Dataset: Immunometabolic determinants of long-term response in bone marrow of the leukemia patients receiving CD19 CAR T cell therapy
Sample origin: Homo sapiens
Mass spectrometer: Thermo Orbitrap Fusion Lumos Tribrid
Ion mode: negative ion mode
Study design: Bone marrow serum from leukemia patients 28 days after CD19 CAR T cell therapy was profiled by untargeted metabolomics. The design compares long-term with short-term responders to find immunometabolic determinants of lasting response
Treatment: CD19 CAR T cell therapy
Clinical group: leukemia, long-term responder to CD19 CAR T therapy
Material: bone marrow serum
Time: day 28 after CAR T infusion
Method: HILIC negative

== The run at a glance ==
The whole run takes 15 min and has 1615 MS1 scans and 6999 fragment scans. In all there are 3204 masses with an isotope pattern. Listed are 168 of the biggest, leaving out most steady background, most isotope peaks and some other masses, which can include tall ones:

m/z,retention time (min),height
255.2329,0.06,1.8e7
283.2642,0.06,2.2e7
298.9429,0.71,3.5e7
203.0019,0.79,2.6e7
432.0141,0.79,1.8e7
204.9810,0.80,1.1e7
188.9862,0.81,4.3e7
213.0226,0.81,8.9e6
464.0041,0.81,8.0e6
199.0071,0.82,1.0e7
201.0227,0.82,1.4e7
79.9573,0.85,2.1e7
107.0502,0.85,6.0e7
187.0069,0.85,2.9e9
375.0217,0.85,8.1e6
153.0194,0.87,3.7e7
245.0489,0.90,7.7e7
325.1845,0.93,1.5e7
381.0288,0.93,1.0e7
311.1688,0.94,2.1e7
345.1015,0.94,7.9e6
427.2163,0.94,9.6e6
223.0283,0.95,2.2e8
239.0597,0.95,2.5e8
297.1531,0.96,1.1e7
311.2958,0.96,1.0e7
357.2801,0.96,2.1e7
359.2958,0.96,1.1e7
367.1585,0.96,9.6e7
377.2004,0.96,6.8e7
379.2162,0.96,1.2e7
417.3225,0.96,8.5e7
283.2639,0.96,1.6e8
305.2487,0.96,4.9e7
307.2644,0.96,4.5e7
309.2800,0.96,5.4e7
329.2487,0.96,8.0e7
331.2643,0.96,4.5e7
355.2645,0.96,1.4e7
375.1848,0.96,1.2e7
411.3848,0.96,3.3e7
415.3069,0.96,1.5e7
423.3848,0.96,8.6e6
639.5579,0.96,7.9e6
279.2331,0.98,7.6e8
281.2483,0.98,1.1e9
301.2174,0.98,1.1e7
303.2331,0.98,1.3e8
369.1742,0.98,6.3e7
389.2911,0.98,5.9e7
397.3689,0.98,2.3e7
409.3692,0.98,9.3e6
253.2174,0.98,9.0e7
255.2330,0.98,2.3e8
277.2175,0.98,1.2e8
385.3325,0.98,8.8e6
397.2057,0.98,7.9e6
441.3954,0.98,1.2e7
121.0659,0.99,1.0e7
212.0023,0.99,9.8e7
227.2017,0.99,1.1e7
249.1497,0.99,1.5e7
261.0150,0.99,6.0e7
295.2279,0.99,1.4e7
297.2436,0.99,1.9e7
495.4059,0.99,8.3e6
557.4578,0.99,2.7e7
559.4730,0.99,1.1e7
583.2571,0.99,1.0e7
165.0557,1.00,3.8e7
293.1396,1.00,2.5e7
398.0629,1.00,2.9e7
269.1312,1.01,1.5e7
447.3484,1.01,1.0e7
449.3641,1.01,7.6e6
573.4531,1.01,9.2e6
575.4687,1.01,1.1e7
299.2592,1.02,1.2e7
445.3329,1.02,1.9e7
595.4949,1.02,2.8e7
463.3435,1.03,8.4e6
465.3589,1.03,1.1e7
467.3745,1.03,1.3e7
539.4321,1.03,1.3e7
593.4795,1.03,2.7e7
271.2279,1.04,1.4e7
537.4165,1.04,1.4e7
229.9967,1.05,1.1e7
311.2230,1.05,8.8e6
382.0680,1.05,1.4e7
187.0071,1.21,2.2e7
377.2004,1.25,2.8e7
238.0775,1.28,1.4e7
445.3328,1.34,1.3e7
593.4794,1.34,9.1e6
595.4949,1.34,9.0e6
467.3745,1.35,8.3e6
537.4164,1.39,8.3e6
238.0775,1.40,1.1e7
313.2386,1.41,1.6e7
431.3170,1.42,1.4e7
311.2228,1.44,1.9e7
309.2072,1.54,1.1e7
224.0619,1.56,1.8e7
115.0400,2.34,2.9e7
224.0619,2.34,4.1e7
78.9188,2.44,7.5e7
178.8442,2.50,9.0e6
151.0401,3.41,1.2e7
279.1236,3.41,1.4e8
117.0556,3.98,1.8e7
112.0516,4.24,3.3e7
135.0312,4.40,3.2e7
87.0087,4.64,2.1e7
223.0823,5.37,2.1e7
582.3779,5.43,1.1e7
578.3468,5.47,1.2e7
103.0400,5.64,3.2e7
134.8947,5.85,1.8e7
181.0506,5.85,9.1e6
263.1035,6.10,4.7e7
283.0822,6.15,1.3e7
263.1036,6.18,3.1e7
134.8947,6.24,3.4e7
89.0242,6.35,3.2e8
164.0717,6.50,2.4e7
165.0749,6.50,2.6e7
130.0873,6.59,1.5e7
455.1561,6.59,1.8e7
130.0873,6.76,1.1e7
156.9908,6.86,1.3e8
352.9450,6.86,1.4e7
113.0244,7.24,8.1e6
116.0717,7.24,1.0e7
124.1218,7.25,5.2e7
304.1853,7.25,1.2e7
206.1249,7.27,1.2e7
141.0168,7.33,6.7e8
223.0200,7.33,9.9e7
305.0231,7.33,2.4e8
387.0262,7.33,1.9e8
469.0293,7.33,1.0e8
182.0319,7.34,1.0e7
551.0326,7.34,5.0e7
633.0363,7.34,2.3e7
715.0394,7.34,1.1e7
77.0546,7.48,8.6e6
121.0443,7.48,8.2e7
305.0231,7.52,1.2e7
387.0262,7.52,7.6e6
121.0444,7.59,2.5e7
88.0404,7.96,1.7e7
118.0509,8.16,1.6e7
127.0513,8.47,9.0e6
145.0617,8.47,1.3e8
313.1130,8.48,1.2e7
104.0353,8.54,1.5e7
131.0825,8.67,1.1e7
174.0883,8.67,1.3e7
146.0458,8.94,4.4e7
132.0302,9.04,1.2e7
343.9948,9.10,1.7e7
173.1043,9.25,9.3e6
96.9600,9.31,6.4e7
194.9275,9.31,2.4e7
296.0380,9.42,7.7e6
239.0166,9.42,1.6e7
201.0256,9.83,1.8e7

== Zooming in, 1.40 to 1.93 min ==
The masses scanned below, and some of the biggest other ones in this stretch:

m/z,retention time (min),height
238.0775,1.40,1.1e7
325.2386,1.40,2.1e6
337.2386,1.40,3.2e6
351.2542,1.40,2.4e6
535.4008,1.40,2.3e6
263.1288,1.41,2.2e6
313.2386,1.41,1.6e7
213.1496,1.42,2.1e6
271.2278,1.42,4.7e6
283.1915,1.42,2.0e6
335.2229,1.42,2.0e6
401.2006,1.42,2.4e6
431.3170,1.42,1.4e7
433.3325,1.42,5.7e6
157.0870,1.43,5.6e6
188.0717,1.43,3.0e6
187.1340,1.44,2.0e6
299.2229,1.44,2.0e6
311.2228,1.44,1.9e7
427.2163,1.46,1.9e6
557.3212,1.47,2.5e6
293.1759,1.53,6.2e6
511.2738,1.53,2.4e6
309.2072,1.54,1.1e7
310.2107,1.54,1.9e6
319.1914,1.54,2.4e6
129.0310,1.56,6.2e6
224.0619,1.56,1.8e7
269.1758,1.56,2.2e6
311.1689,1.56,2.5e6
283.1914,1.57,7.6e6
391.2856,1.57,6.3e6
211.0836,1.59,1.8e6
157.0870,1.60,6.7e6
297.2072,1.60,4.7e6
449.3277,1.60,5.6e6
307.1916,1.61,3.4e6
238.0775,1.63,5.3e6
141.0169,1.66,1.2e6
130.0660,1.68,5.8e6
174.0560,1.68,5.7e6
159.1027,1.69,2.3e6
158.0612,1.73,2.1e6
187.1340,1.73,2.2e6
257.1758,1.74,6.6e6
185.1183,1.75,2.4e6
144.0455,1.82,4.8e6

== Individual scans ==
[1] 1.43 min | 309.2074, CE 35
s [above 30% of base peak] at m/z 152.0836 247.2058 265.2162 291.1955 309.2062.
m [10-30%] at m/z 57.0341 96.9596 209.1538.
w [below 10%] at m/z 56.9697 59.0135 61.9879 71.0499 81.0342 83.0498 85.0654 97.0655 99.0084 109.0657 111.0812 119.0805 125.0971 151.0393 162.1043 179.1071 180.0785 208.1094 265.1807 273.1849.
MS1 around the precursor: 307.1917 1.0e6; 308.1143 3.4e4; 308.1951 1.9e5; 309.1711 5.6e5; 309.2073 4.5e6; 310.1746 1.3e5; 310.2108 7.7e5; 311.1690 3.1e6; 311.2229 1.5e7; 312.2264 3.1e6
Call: A weak lead: FA 18:3;O2, C18H30O4, [M-H]-.
Peak formulas, by exact mass: 309.2062 C18H29O4- precursor | 291.1955 C18H27O3- | 273.1849 C18H25O2- | 265.2162 C17H29O2- | 247.2058 C17H27O- | 209.1538 C13H21O2- | 179.1071 C11H15O2- | 152.0836 C9H12O2-• | 151.0393 C8H7O3- | 125.0971 C8H13O- | 111.0812 C7H11O- | 109.0657 C7H9O- | 99.0084 C4H3O3- | 97.0655 C6H9O- | 85.0654 C5H9O- | 83.0498 C5H7O- | 81.0342 C5H5O- | 71.0499 C4H7O- | 59.0135 C2H3O2- | 57.0341 C3H5O-

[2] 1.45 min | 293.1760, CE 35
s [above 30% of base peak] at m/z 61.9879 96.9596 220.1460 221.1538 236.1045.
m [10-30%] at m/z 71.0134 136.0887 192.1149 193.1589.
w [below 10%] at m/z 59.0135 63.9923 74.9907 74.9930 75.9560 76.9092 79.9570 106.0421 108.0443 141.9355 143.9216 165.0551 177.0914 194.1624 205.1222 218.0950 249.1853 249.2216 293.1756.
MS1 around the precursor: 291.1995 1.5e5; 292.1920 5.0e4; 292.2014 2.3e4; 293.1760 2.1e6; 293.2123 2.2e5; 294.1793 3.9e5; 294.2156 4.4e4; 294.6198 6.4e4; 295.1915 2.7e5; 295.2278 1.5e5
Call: Composition C17H25O4-; not identified further. Likely class: Prenol lipids.
Peak formulas, by exact mass: 293.1756 C17H25O4- precursor | 249.1853 C16H25O2- | 236.1045 C13H16O4-• | 221.1538 C14H21O2- | 220.1460 C14H20O2-• | 205.1222 C13H17O2- | 193.1589 C13H21O- | 192.1149 C12H16O2-• | 177.0914 C11H13O2- | 136.0887 C9H12O-• | 71.0134 C3H3O2- | 59.0135 C2H3O2-

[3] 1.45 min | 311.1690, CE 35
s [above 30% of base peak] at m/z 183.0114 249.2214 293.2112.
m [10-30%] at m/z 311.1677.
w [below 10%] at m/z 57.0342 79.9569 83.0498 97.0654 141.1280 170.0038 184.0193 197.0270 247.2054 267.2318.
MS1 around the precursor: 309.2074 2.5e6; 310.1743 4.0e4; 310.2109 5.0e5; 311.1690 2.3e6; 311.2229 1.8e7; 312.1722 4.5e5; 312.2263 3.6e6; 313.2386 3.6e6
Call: Likely formula C17H28O3S ([M-H]-, ion C17H27O3S-). The spectrum may be mixed.

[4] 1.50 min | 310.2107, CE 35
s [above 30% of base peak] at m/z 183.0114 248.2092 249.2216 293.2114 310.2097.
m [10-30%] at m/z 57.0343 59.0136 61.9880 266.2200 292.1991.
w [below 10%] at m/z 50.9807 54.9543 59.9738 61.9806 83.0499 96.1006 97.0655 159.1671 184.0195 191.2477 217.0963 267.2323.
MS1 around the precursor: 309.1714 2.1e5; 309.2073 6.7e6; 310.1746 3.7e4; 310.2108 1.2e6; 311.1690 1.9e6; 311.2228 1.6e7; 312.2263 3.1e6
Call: Composition C18H29O4-; not identified further. What was isolated is the M+1 isotope of that ion.

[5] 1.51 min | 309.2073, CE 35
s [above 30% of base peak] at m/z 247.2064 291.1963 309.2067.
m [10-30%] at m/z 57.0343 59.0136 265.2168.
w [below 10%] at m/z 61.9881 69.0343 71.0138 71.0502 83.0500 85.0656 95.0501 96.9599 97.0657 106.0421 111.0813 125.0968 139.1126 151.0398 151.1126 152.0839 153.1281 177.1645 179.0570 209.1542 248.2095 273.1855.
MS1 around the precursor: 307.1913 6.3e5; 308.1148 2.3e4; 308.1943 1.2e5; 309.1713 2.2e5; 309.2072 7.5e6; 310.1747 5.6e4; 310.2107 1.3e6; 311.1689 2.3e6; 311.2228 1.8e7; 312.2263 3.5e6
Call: Likely formula C18H30O4 ([M-H]-, ion C18H29O4-).
Peak formulas, by exact mass: 309.2067 C18H29O4- precursor | 273.1855 C18H25O2- | 265.2168 C17H29O2- | 247.2064 C17H27O- | 209.1542 C13H21O2- | 177.1645 C13H21- | 139.1126 C9H15O- | 125.0968 C8H13O- | 111.0813 C7H11O- | 97.0657 C6H9O- | 85.0656 C5H9O- | 83.0500 C5H7O- | 71.0502 C4H7O- | 59.0136 C2H3O2- | 57.0343 C3H5O-

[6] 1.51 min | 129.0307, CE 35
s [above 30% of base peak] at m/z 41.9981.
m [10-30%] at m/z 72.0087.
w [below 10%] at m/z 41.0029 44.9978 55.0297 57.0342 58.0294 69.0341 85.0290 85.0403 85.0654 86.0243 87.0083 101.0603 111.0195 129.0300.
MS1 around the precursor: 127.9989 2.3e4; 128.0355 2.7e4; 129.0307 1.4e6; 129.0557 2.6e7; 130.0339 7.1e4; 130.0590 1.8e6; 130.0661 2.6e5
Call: Likely formula C4H6N2O3 ([M-H]-, ion C4H5N2O3-).
Peak formulas, by exact mass: 129.0300 C4H5N2O3- precursor | 111.0195 C4H3N2O2- | 72.0087 C2H2NO2- | 41.9981 CNO-
Candidates for C4H6N2O3 [M-H]-, with the chance of each: 5-Hydroxy-1-methylhydantoin, CN1C(=O)NC(=O)C1O: 11% | none of these: 89%

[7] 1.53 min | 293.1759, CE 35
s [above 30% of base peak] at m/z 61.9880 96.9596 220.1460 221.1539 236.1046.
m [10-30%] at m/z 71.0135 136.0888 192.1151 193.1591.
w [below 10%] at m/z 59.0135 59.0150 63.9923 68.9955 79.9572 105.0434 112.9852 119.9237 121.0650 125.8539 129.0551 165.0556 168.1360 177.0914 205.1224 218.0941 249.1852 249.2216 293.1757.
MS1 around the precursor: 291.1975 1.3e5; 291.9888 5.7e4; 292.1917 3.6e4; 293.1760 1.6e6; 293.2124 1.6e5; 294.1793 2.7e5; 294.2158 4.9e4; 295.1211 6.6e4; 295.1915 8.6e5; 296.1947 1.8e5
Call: Composition C17H25O4-; not identified further. Likely class: Prenol lipids.
Peak formulas, by exact mass: 293.1757 C17H25O4- precursor | 249.1852 C16H25O2- | 236.1046 C13H16O4-• | 221.1539 C14H21O2- | 220.1460 C14H20O2-• | 205.1224 C13H17O2- | 193.1591 C13H21O- | 192.1151 C12H16O2-• | 177.0914 C11H13O2- | 165.0556 C9H9O3- | 136.0888 C9H12O-• | 71.0135 C3H3O2- | 59.0135 C2H3O2-

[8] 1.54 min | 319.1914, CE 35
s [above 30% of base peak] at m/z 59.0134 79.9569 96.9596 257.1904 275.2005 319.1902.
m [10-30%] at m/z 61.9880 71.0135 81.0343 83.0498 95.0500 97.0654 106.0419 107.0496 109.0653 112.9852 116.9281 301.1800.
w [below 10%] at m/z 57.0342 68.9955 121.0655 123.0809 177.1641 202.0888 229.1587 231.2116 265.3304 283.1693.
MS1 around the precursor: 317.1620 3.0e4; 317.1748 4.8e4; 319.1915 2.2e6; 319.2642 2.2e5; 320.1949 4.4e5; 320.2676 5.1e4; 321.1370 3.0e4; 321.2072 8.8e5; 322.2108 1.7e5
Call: Composition C19H27O4-; not identified further.
Peak formulas, by exact mass: 319.1902 C19H27O4- precursor | 301.1800 C19H25O3- | 283.1693 C19H23O2- | 275.2005 C18H27O2- | 257.1904 C18H25O- | 231.2116 C17H27- | 229.1587 C16H21O- | 177.1641 C13H21- | 123.0809 C8H11O- | 121.0655 C8H9O- | 109.0653 C7H9O- | 107.0496 C7H7O- | 106.0419 C7H6O-• | 97.0654 C6H9O- | 95.0500 C6H7O- | 83.0498 C5H7O- | 81.0343 C5H5O- | 71.0135 C3H3O2- | 59.0134 C2H3O2- | 57.0342 C3H5O-

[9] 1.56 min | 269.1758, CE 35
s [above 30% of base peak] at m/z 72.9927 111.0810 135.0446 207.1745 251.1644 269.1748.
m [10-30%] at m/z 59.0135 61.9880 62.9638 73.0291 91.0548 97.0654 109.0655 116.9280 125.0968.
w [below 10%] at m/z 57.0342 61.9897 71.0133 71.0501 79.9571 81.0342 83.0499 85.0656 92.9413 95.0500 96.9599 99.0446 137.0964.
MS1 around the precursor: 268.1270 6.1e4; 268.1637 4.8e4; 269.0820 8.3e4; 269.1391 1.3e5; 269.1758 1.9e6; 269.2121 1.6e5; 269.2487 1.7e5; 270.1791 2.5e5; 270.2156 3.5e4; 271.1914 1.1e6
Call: Composition C15H25O4-; not identified further.
Peak formulas, by exact mass: 269.1748 C15H25O4- precursor | 251.1644 C15H23O3- | 207.1745 C14H23O- | 137.0964 C9H13O- | 135.0446 C8H7O2- | 125.0968 C8H13O- | 111.0810 C7H11O- | 109.0655 C7H9O- | 99.0446 C5H7O2- | 97.0654 C6H9O- | 95.0500 C6H7O- | 91.0548 C7H7- | 85.0656 C5H9O- | 83.0499 C5H7O- | 81.0342 C5H5O- | 73.0291 C3H5O2- | 72.9927 C2HO3- | 71.0501 C4H7O- | 71.0133 C3H3O2- | 59.0135 C2H3O2- | 57.0342 C3H5O-

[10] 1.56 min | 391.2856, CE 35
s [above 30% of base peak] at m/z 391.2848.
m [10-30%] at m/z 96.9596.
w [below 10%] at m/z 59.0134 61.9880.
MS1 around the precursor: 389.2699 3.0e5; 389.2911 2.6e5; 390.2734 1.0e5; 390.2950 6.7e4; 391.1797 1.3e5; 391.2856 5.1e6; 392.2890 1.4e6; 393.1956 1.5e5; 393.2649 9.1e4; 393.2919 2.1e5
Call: Composition C24H39O4-; not identified further. A better scan would help confirm this.

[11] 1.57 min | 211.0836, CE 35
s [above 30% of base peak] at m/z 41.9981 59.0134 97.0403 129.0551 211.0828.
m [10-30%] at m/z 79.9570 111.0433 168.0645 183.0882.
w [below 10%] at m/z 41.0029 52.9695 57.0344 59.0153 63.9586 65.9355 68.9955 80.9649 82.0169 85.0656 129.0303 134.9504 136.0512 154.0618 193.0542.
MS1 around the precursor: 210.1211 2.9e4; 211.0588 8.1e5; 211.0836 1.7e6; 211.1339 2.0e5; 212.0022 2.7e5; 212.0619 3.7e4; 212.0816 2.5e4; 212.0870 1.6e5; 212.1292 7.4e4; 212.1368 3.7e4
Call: Likely formula C8H12N4O3 ([M-H]-, ion C8H11N4O3-).
Peak formulas, by exact mass: 211.0828 C8H11N4O3- precursor | 183.0882 C7H11N4O2- | 168.0645 C6H8N4O2-• | 154.0618 C6H8N3O2- | 129.0551 C6H9O3- | 129.0303 C4H5N2O3- | 111.0433 C4H5N3O-• | 97.0403 C4H5N2O- | 59.0134 C2H3O2- | 41.9981 CNO-
Candidates for C8H12N4O3 [M-H]-, with the chance of each: CN(C=O)c1c(N)n(C)c(=O)n(C)c1=O: 23% | none of these: 77%

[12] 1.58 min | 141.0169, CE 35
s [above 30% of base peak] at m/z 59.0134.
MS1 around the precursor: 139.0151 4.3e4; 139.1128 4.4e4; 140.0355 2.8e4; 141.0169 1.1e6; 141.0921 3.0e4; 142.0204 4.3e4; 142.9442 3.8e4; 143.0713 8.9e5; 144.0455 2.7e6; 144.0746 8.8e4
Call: Composition C4H6NaO4-; not identified further. This ion alone may not settle the call.
Peak formulas, by exact mass: 59.0134 C2H3O2-

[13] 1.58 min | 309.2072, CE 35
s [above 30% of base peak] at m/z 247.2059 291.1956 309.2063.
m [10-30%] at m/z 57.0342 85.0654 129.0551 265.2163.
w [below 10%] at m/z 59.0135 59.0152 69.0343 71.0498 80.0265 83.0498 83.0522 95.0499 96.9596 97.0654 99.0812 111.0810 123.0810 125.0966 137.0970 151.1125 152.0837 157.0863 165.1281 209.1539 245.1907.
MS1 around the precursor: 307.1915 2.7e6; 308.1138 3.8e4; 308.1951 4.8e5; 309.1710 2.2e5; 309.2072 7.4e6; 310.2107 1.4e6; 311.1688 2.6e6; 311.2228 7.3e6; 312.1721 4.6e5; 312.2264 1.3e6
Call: Likely formula C18H30O4 ([M-H]-, ion C18H29O4-).
Peak formulas, by exact mass: 309.2063 C18H29O4- precursor | 291.1956 C18H27O3- | 265.2163 C17H29O2- | 247.2059 C17H27O- | 209.1539 C13H21O2- | 157.0863 C8H13O3- | 152.0837 C9H12O2-• | 151.1125 C10H15O- | 129.0551 C6H9O3- | 111.0810 C7H11O- | 97.0654 C6H9O- | 85.0654 C5H9O- | 83.0498 C5H7O- | 71.0498 C4H7O- | 59.0135 C2H3O2- | 57.0342 C3H5O-

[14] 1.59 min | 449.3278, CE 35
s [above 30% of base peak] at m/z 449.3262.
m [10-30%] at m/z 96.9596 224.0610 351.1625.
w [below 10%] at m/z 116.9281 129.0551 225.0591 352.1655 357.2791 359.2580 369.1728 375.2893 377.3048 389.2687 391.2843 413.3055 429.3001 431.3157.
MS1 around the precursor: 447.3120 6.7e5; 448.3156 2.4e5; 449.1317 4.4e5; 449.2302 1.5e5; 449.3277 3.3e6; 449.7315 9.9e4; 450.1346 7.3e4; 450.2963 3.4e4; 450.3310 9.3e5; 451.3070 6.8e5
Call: Tentative composition C27H45O5-.

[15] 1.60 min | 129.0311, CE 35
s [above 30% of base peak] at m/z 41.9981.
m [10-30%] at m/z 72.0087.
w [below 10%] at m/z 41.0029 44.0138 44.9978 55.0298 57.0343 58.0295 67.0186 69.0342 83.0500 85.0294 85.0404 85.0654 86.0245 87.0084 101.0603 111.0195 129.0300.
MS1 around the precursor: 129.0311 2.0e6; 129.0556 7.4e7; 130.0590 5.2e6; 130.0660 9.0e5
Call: Likely formula C4H6N2O3 ([M-H]-, ion C4H5N2O3-).
Peak formulas, by exact mass: 129.0300 C4H5N2O3- precursor | 72.0087 C2H2NO2- | 41.9981 CNO-
Candidates for C4H6N2O3 [M-H]-, with the chance of each: 5-Hydroxy-1-methylhydantoin, CN1C(=O)NC(=O)C1O: 11% | none of these: 89%

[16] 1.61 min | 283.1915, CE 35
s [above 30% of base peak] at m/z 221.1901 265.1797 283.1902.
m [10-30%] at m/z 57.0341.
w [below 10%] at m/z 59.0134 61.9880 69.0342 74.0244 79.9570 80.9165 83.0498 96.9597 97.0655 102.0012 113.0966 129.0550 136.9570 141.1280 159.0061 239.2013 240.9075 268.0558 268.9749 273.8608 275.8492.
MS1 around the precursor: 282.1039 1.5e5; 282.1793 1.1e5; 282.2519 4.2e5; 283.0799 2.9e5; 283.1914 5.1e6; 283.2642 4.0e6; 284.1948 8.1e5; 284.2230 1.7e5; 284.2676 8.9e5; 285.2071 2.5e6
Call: Likely formula C16H28O4 ([M-H]-, ion C16H27O4-). Likely class: Fatty Acyls.
Peak formulas, by exact mass: 283.1902 C16H27O4- precursor | 265.1797 C16H25O3- | 239.2013 C15H27O2- | 221.1901 C15H25O- | 113.0966 C7H13O- | 59.0134 C2H3O2- | 57.0341 C3H5O-

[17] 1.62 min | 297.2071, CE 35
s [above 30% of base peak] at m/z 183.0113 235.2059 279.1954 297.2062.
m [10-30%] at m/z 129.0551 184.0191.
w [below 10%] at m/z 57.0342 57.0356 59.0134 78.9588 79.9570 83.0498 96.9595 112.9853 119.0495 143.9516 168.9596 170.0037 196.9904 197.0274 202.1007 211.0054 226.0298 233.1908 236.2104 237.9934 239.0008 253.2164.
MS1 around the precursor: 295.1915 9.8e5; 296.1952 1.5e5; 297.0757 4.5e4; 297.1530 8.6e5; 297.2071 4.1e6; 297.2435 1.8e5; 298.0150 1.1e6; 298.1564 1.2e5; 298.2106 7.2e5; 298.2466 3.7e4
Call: A weak lead: FA 17:2;O2, C17H30O4, [M-H]-.
Peak formulas, by exact mass: 297.2062 C17H29O4- precursor | 279.1954 C17H27O3- | 253.2164 C16H29O2- | 235.2059 C16H27O- | 129.0551 C6H9O3- | 59.0134 C2H3O2-

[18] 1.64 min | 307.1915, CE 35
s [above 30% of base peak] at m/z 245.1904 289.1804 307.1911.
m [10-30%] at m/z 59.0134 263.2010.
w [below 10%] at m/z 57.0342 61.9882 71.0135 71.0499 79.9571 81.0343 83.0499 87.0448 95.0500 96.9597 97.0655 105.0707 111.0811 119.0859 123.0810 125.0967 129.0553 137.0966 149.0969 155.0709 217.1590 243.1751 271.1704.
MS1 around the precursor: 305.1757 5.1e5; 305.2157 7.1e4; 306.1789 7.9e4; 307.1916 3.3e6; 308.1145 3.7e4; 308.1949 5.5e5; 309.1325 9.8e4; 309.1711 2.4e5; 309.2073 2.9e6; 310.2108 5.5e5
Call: Likely formula C18H28O4 ([M-H]-, ion C18H27O4-).
Peak formulas, by exact mass: 307.1911 C18H27O4- precursor | 289.1804 C18H25O3- | 263.2010 C17H27O2- | 245.1904 C17H25O- | 243.1751 C17H23O- | 217.1590 C15H21O- | 155.0709 C8H11O3- | 149.0969 C10H13O- | 137.0966 C9H13O- | 129.0553 C6H9O3- | 125.0967 C8H13O- | 123.0810 C8H11O- | 119.0859 C9H11- | 111.0811 C7H11O- | 105.0707 C8H9- | 97.0655 C6H9O- | 95.0500 C6H7O- | 87.0448 C4H7O2- | 83.0499 C5H7O- | 81.0343 C5H5O- | 71.0499 C4H7O- | 71.0135 C3H3O2- | 59.0134 C2H3O2- | 57.0342 C3H5O-

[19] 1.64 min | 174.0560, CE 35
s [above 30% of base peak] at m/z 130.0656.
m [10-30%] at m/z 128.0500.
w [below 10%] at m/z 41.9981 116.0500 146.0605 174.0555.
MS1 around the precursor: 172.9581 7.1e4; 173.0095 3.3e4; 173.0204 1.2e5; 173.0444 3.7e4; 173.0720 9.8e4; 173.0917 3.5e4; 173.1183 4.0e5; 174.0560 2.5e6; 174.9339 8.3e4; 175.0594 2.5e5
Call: Composition C10H8NO2-; not identified further. Likely class: Indoles and derivatives.
Peak formulas, by exact mass: 174.0555 C10H8NO2- precursor | 130.0656 C9H8N- | 128.0500 C9H6N-

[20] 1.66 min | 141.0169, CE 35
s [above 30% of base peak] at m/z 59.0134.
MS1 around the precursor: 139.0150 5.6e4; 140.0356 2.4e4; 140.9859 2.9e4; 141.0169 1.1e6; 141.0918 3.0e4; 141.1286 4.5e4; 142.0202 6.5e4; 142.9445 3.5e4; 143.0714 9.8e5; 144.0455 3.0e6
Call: Composition C4H6NaO4-; not identified further. This ion alone may not settle the call.
Peak formulas, by exact mass: 59.0134 C2H3O2-

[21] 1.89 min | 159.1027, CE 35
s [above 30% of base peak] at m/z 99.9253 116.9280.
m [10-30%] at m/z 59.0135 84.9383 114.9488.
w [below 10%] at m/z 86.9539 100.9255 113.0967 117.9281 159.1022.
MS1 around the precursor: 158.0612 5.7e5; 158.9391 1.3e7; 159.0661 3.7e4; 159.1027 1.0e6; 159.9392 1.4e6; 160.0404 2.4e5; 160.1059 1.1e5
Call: Composition C8H15O3-; not identified further. Much of the strong signal is not assigned to this ion. The spectrum may be mixed.

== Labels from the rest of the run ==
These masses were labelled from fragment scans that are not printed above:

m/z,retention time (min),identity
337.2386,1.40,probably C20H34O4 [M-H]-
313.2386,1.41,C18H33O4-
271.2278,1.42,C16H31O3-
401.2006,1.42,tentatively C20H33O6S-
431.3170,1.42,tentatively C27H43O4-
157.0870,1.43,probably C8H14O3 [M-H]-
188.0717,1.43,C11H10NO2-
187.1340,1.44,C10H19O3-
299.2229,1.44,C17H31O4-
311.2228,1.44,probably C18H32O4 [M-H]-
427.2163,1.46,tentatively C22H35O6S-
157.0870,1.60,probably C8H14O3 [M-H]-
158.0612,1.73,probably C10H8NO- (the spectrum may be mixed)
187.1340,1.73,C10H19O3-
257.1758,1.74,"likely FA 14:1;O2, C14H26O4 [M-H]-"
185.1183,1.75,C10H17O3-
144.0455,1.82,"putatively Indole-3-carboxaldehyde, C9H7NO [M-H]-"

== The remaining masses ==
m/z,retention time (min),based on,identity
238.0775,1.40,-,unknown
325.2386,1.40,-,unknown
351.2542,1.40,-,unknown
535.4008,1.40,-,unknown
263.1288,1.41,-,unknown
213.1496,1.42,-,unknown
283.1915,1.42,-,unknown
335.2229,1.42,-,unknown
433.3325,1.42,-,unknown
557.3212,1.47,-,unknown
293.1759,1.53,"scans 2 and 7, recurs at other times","C17H25O4- (perhaps background, or a peak's tail)"
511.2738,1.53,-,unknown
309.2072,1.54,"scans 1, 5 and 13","tentatively FA 18:3;O2, C18H30O4 [M-H]-"
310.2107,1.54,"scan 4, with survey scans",probably an isotope peak of 309.2072
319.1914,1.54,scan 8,C19H27O4-
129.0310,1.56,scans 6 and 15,probably C4H6N2O3 [M-H]-
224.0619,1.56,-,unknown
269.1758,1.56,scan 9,C15H25O4-
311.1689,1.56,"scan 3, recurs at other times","probably C17H28O3S [M-H]- (the spectrum may be mixed) (perhaps background, or a peak's tail)"
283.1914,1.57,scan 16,probably C16H28O4 [M-H]-
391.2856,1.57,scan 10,probably C24H39O4-
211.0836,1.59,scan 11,probably C8H12N4O3 [M-H]-
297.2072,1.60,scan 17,"tentatively FA 17:2;O2, C17H30O4 [M-H]-"
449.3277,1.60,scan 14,tentatively C27H45O5-
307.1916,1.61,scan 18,probably C18H28O4 [M-H]-
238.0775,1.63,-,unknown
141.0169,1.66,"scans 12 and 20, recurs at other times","probably C4H6NaO4- (perhaps background, or a peak's tail)"
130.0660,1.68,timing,probably an in-source fragment of the molecule that gives 174.0560 (C10H8NO2-)
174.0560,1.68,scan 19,C10H8NO2-
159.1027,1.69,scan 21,probably C8H15O3- (the spectrum may be mixed)